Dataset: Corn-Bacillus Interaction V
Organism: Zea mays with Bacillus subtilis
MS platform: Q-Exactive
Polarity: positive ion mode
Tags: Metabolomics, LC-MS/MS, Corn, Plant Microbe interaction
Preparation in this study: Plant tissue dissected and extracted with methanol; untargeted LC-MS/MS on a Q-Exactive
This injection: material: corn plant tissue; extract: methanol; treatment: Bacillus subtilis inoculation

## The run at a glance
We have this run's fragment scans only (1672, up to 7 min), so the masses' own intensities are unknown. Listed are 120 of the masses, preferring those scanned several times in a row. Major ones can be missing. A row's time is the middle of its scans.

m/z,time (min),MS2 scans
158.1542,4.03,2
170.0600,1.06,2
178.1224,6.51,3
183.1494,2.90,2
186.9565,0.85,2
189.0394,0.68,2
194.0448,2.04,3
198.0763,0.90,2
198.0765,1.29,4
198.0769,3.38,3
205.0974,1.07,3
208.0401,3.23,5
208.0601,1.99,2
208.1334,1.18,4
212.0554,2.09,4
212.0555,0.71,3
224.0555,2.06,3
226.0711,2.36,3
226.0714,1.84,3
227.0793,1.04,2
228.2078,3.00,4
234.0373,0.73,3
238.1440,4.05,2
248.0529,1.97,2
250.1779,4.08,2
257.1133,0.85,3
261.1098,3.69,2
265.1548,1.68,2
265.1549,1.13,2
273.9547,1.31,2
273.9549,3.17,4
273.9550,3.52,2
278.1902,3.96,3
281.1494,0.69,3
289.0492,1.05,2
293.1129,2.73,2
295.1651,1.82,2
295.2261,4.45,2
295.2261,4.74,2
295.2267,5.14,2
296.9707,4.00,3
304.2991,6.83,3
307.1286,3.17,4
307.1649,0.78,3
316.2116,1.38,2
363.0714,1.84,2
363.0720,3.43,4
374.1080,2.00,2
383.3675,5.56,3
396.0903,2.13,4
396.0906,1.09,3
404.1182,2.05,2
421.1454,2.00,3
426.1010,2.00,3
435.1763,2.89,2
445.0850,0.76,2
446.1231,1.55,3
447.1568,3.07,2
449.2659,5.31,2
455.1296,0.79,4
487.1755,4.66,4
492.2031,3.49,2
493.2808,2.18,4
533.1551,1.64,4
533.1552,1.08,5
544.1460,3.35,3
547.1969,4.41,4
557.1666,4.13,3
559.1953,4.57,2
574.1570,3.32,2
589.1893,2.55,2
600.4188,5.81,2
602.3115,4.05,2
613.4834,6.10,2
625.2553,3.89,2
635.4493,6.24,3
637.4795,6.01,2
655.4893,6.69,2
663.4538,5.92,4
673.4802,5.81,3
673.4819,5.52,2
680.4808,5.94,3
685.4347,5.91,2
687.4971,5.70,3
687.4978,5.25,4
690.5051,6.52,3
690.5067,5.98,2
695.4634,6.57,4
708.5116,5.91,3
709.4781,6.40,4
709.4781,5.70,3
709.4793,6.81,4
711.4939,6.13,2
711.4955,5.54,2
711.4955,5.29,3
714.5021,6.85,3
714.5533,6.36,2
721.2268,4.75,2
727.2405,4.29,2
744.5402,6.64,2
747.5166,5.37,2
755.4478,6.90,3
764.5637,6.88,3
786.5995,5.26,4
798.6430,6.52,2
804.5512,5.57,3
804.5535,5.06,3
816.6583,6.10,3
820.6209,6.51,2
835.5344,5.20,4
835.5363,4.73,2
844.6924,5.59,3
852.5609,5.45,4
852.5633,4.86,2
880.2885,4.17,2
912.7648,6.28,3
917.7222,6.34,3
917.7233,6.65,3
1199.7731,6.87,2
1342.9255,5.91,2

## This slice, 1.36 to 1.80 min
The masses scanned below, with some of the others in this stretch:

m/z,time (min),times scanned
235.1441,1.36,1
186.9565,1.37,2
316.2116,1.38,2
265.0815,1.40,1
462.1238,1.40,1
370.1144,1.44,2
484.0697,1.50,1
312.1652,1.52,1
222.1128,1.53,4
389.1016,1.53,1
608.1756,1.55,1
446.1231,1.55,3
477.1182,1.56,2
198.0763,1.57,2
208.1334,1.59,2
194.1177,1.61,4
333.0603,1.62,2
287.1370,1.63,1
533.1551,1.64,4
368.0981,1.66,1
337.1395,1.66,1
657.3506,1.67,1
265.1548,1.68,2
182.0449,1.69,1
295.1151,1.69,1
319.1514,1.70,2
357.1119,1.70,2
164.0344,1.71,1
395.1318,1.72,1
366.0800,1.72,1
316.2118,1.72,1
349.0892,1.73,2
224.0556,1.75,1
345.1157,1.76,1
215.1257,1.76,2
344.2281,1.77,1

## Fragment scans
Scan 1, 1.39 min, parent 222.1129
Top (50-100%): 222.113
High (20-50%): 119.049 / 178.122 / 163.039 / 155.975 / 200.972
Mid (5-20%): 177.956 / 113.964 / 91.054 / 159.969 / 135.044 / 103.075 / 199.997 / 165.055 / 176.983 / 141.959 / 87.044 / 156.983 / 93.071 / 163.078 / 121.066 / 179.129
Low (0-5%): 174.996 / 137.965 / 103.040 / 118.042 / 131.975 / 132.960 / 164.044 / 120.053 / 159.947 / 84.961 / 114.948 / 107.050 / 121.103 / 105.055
Composition C12H16NO3+; not identified further.
Annotated peaks:
- 87.044 = C4H7O2+
- 91.054 = C7H7+
- 93.071 = C7H9+
- 103.040 = C4H7O3+
- 103.075 = C5H11O2+
- 107.050 = C7H7O+
- 119.049 = C8H7O+
- 135.044 = C8H7O2+ loss of C4H9NO
- 163.039 = C9H7O3+ loss of C3H9N
- 165.055 = C9H9O3+ loss of C3H7N
- 178.122 = C11H16NO+ loss of CO2
- 222.113 = C12H16NO3+ precursor

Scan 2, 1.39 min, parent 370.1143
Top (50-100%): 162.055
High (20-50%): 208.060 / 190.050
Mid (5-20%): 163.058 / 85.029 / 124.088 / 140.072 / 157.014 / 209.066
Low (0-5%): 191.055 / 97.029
Ion C16H20NO9+, likely [M+H]+ of C16H19NO9; structure open.
Annotated peaks:
- 85.029 = C4H5O2+
- 157.014 = C6H5O5+
- 162.055 = C9H8NO2+
- 190.050 = C10H8NO3+
- 208.060 = C10H10NO4+
Structure candidates for C16H19NO9 [M+H]+, most likely first:
- 15% 7-hydroxy-2-oxindole-3-acetic acid beta-glucoside, O=C(O)CC1C(=O)Nc2c(OC3OC(CO)C(O)C(O)C3O)cccc21
- 85% other

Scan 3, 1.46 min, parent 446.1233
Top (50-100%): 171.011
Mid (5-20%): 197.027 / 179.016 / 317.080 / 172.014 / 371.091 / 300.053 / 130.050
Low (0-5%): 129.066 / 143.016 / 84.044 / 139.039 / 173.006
Ion C17H24N3O9S+, likely [M+H]+ of C17H23N3O9S; structure open. Likely class: Carboxylic acids and derivatives.
Annotated peaks:
- 129.066 = C5H9N2O2+
- 130.050 = C5H8NO3+
- 143.016 = C6H7O2S+
- 171.011 = C7H7O3S+
- 179.016 = C9H7O2S+
- 197.027 = C9H9O3S+
- 300.053 = C12H14NO6S+
- 317.080 = C12H17N2O6S+
- 371.091 = C15H19N2O7S+ loss of C2H5NO2
Structure candidates for C17H23N3O9S [M+H]+, most likely first:
- 7% COc1cc(O)cc(SCC(NC(=O)CCC(N)C(=O)O)C(=O)NCC(=O)O)c1O
- 4% Cc1c(O)cc(O)c(O)c1SCC(NC(=O)CCC(N)C(=O)O)C(=O)NCC(=O)O (in silico)
- 4% Cc1cc(O)c(O)c(O)c1SCC(NC(=O)CCC(N)C(=O)O)C(=O)NCC(=O)O (in silico)
- 3% Cc1c(SCC(NC(=O)CCC(N)C(=O)O)C(=O)NCC(=O)O)cc(O)c(O)c1O (in silico)
- 82% other

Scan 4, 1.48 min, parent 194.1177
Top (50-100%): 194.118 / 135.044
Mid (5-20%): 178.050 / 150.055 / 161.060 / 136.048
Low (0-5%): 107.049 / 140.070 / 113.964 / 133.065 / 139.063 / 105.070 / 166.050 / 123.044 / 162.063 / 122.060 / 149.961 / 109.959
Composition C11H16NO2+; not identified further.
Annotated peaks:
- 105.070 = C8H9+ loss of C3H7NO2
- 107.049 = C7H7O+ loss of C4H9NO
- 123.044 = C7H7O2+ loss of C4H9N
- 133.065 = C9H9O+ loss of C2H7NO
- 135.044 = C8H7O2+ loss of C3H9N
- 140.070 = C7H10NO2+ loss of C4H6
- 150.055 = C8H8NO2+ loss of C3H8
- 194.118 = C11H16NO2+ precursor

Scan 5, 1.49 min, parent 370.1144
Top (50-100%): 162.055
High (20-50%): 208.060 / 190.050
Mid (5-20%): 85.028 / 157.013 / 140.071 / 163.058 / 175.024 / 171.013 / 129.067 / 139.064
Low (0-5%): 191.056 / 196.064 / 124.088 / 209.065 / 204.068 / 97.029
Ion C16H20NO9+, likely [M+H]+ of C16H19NO9; structure open.
Annotated peaks:
- 85.028 = C4H5O2+
- 140.071 = C7H10NO2+
- 157.013 = C6H5O5+
- 162.055 = C9H8NO2+
- 175.024 = C6H7O6+
- 190.050 = C10H8NO3+
- 208.060 = C10H10NO4+
Structure candidates for C16H19NO9 [M+H]+, most likely first:
- 14% 7-hydroxy-2-oxindole-3-acetic acid beta-glucoside, O=C(O)CC1C(=O)Nc2c(OC3OC(CO)C(O)C(O)C3O)cccc21
- 86% other

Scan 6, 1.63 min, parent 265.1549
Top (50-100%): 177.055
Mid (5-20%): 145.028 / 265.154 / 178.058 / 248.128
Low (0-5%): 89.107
Feruloylputrescine, C14H20N2O3, [M+H]+, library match (level 2). SMILES COc1cc(C=CC(=O)NCCCCN)ccc1O. Compound class: Phenylpropanoids and polyketides > Cinnamic acids and derivatives.
Annotated peaks:
- 89.107 = C4H13N2+ (piece *NCCCCN)
- 145.028 = C9H5O2+
- 177.055 = C10H9O3+ feruloyl acylium
- 248.128 = C14H18NO3+ loss of NH3
- 265.154 = C14H21N2O3+ precursor

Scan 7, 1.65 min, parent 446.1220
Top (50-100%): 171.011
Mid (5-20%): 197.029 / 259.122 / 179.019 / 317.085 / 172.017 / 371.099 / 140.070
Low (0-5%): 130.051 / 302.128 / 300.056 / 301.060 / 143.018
Ion C17H24N3O9S+, likely [M+H]+ of C17H23N3O9S; structure open. Likely class: Carboxylic acids and derivatives.
Annotated peaks:
- 130.051 = C5H8NO3+
- 171.011 = C7H7O3S+
- 179.019 = C5H7O7+
- 197.029 = C5H9O8+
- 317.085 = C11H15N3O8+•
Structure candidates for C17H23N3O9S [M+H]+, most likely first:
- 7% COc1cc(O)cc(SCC(NC(=O)CCC(N)C(=O)O)C(=O)NCC(=O)O)c1O
- 4% Cc1c(O)cc(O)c(O)c1SCC(NC(=O)CCC(N)C(=O)O)C(=O)NCC(=O)O (in silico)
- 4% Cc1cc(O)c(O)c(O)c1SCC(NC(=O)CCC(N)C(=O)O)C(=O)NCC(=O)O (in silico)
- 3% Cc1c(SCC(NC(=O)CCC(N)C(=O)O)C(=O)NCC(=O)O)cc(O)c(O)c1O (in silico)
- 82% other

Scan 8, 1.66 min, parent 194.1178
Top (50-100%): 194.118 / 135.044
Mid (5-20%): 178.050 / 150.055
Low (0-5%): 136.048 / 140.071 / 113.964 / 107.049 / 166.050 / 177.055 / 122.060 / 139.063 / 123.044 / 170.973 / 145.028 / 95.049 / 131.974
Composition C11H16NO2+; not identified further.
Annotated peaks:
- 107.049 = C7H7O+ loss of C4H9NO
- 122.060 = C7H8NO+ loss of C4H8O
- 135.044 = C8H7O2+ loss of C3H9N
- 140.071 = C7H10NO2+ loss of C4H6
- 150.055 = C8H8NO2+ loss of C3H8
- 194.118 = C11H16NO2+ precursor

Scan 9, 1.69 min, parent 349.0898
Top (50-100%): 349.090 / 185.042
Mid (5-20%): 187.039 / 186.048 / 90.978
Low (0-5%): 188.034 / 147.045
Ion C15H18NaO8+, likely [M+Na]+ of C15H18O8; structure open.
Annotated peaks:
- 185.042 = C6H10NaO5+
- 187.039 = C11H7O3+
- 349.090 = C15H18NaO8+ precursor
Structure candidates for C15H18O8 [M+Na]+, most likely first:
- 8% O=C(C=Cc1ccccc1O)OC1OC(CO)C(O)C(O)C1O
- 5% O=C(O)C=Cc1ccccc1OC1OC(CO)C(O)C(O)C1O
- 5% O=C(O)C=Cc1ccc(OC2OC(CO)C(O)C(O)C2O)cc1
- 5% Coumaroyl Hexoside, O=C(C=Cc1ccc(O)cc1)OC1OC(CO)C(O)C(O)C1O
- 77% other

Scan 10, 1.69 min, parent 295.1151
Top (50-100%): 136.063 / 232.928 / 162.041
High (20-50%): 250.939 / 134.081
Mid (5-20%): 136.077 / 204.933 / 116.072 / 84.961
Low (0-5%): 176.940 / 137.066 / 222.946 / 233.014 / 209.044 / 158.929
Ion C11H15N6O4+, likely [M+H]+ of C11H14N6O4; structure open. This scan alone may not settle the call.
Annotated peaks:
- 116.072 = C5H10NO2+
- 134.081 = C5H12NO3+
- 136.063 = C7H8N2O+•
- 162.041 = C6H4N5O+
Structure candidates for C11H14N6O4 [M+H]+, most likely first:
- 19% COC(=O)C(NC(=O)Nc1ncnc2nc[nH]c12)C(C)O (in silico)
- 81% other

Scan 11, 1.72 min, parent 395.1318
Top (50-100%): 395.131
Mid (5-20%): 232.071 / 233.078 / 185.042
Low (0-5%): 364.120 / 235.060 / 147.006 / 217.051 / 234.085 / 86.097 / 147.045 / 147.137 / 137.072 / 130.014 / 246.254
[M+Na]+ of Syringin (C17H24O9); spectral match. COc1cc(C=CCO)cc(OC)c1OC1OC(CO)C(O)C(O)C1O A positional isomer or stereoisomer could give the same spectrum. Compound class: Organic oxygen compounds > Organooxygen compounds.
Annotated peaks:
- 185.042 = C6H10NaO5+
- 217.051 = C12H9O4+
- 232.071 = C11H13NaO4+•
- 233.078 = C11H14NaO4+
- 395.131 = C17H24NaO9+ precursor

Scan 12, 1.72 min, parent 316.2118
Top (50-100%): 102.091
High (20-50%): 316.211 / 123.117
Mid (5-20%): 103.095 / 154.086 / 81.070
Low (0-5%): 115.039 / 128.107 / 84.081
Ion C16H30NO5+, likely [M+H]+ of C16H29NO5; structure open. Likely class: Fatty Acyls.
Annotated peaks:
- 81.070 = C6H9+
- 102.091 = C5H12NO+
- 115.039 = C5H7O3+
- 123.117 = C9H15+
- 128.107 = C7H14NO+
- 154.086 = C8H12NO2+
- 316.211 = C16H30NO5+ precursor
Structure candidates for C16H29NO5 [M+H]+, most likely first:
- 11% COC(=O)CCC(=O)OCCN1C(C)(C)CC(O)CC1(C)C
- 3% CC1(C)CC(OC(=O)CCCC(=O)O)CC(C)(C)N1CCO (in silico)
- 3% COC(=O)CCC(=O)OC1CC(C)(C)N(CCO)C(C)(C)C1 (in silico)
- 83% other

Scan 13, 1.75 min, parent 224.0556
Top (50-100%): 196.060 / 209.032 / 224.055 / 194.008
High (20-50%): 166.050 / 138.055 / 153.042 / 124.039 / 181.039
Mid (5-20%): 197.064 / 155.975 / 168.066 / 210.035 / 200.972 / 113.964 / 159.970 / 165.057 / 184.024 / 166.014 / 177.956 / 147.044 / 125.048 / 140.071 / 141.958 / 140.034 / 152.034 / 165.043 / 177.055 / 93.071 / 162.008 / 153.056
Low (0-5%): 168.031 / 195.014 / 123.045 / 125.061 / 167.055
Tentative composition C10H10NO5+.
Annotated peaks:
- 93.071 = C7H9+
- 124.039 = C6H6NO2+
- 138.055 = C7H8NO2+ loss of C3H2O3
- 140.034 = C6H6NO3+ loss of C4H4O2
- 140.071 = C7H10NO2+ loss of C3O3
- 147.044 = C9H7O2+ loss of CH3NO3
- 152.034 = C7H6NO3+ loss of C3H4O2
- 153.042 = C7H7NO3+•
- 166.014 = C7H4NO4+ loss of C3H6O
- 166.050 = C8H8NO3+ loss of C2H2O2
- 168.066 = C8H10NO3+ loss of C2O2
- 184.024 = C7H6NO5+ loss of C3H4
- 196.060 = C9H10NO4+ loss of CO
- 209.032 = C9H7NO5+•
- 224.055 = C10H10NO5+ precursor

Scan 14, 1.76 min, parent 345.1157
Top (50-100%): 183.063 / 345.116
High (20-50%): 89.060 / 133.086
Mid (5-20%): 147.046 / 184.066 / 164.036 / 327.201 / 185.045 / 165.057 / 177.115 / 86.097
Ion C13H22NaO9+, likely [M+Na]+ of C13H22O9; structure open.
Annotated peaks:
- 89.060 = C4H9O2+
- 133.086 = C6H13O3+
- 183.063 = C7H12NaO4+
- 185.045 = C8H9O5+
- 345.116 = C13H22NaO9+ precursor

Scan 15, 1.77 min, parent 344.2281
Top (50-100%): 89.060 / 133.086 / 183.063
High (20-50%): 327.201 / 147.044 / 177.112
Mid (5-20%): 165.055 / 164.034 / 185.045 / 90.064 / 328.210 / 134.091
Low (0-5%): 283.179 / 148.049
[M+NH4]+ of C14H30O8: heptaethylene glycol, OCCOCCOCCOCCOCCOCCOCCO. Likely class: Organooxygen compounds.
Annotated peaks:
- 89.060 = C4H9O2+ (piece *CCOCCO)
- 133.086 = C6H13O3+ (piece *CCOCCOCCO)
- 147.044 = C9H7O2+
- 165.055 = C9H9O3+
- 177.112 = C8H17O4+ (piece *CCOCCOCCOCCO)
- 327.201 = C14H31O8+ loss of NH3
Structure candidates for C14H30O8 [M+NH4]+, most likely first:
- 91% heptaethylene glycol, OCCOCCOCCOCCOCCOCCOCCO
- 9% other

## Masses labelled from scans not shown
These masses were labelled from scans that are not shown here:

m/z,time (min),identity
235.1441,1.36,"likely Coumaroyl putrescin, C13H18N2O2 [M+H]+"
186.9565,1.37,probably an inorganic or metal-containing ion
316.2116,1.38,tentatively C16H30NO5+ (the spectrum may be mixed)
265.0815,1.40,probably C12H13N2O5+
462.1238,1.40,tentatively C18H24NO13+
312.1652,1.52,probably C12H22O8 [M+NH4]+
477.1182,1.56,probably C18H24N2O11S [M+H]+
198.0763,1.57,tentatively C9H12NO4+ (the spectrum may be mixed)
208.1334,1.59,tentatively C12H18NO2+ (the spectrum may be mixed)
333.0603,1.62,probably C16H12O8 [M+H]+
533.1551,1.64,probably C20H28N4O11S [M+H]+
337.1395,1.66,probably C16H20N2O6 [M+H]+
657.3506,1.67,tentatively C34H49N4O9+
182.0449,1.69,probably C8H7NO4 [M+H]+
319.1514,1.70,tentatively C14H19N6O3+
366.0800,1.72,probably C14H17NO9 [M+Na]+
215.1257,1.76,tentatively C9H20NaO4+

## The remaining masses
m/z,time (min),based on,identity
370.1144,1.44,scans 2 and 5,probably C16H19NO9 [M+H]+
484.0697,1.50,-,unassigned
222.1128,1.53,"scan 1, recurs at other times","C12H16NO3+ (perhaps background, or a peak's tail)"
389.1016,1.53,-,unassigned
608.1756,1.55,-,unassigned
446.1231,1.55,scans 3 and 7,probably C17H23N3O9S [M+H]+
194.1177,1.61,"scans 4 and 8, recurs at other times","C11H16NO2+ (perhaps background, or a peak's tail)"
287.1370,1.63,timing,probably [M+Na]+ of the molecule that gives 265.1548 (putatively Feruloylputrescine)
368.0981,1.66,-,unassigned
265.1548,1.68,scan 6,"putatively Feruloylputrescine, C14H20N2O3 [M+H]+"
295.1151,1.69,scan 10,probably C11H14N6O4 [M+H]+
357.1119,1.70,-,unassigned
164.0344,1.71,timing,probably [M+H-H2O]+ of the molecule that gives 182.0449 (C8H7NO4)
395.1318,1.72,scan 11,"putatively Syringin or an isomer, C17H24O9 [M+Na]+"
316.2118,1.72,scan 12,probably C16H29NO5 [M+H]+
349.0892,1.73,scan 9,probably C15H18O8 [M+Na]+
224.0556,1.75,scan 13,tentatively C10H10NO5+
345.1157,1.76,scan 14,probably C13H22O9 [M+Na]+
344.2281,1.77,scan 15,"heptaethylene glycol, C14H30O8 [M+NH4]+, usually a lab contaminant"

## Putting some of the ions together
- At 1.68 min, 2 masses probably come from one molecule, putatively Feruloylputrescine (C14H20N2O3): 265.1548 [M+H]+ and 287.1370 [M+Na]+.
- At 1.69 min, 2 masses probably come from one molecule, C8H7NO4: 182.0449 [M+H]+ and 164.0344 [M+H-H2O]+.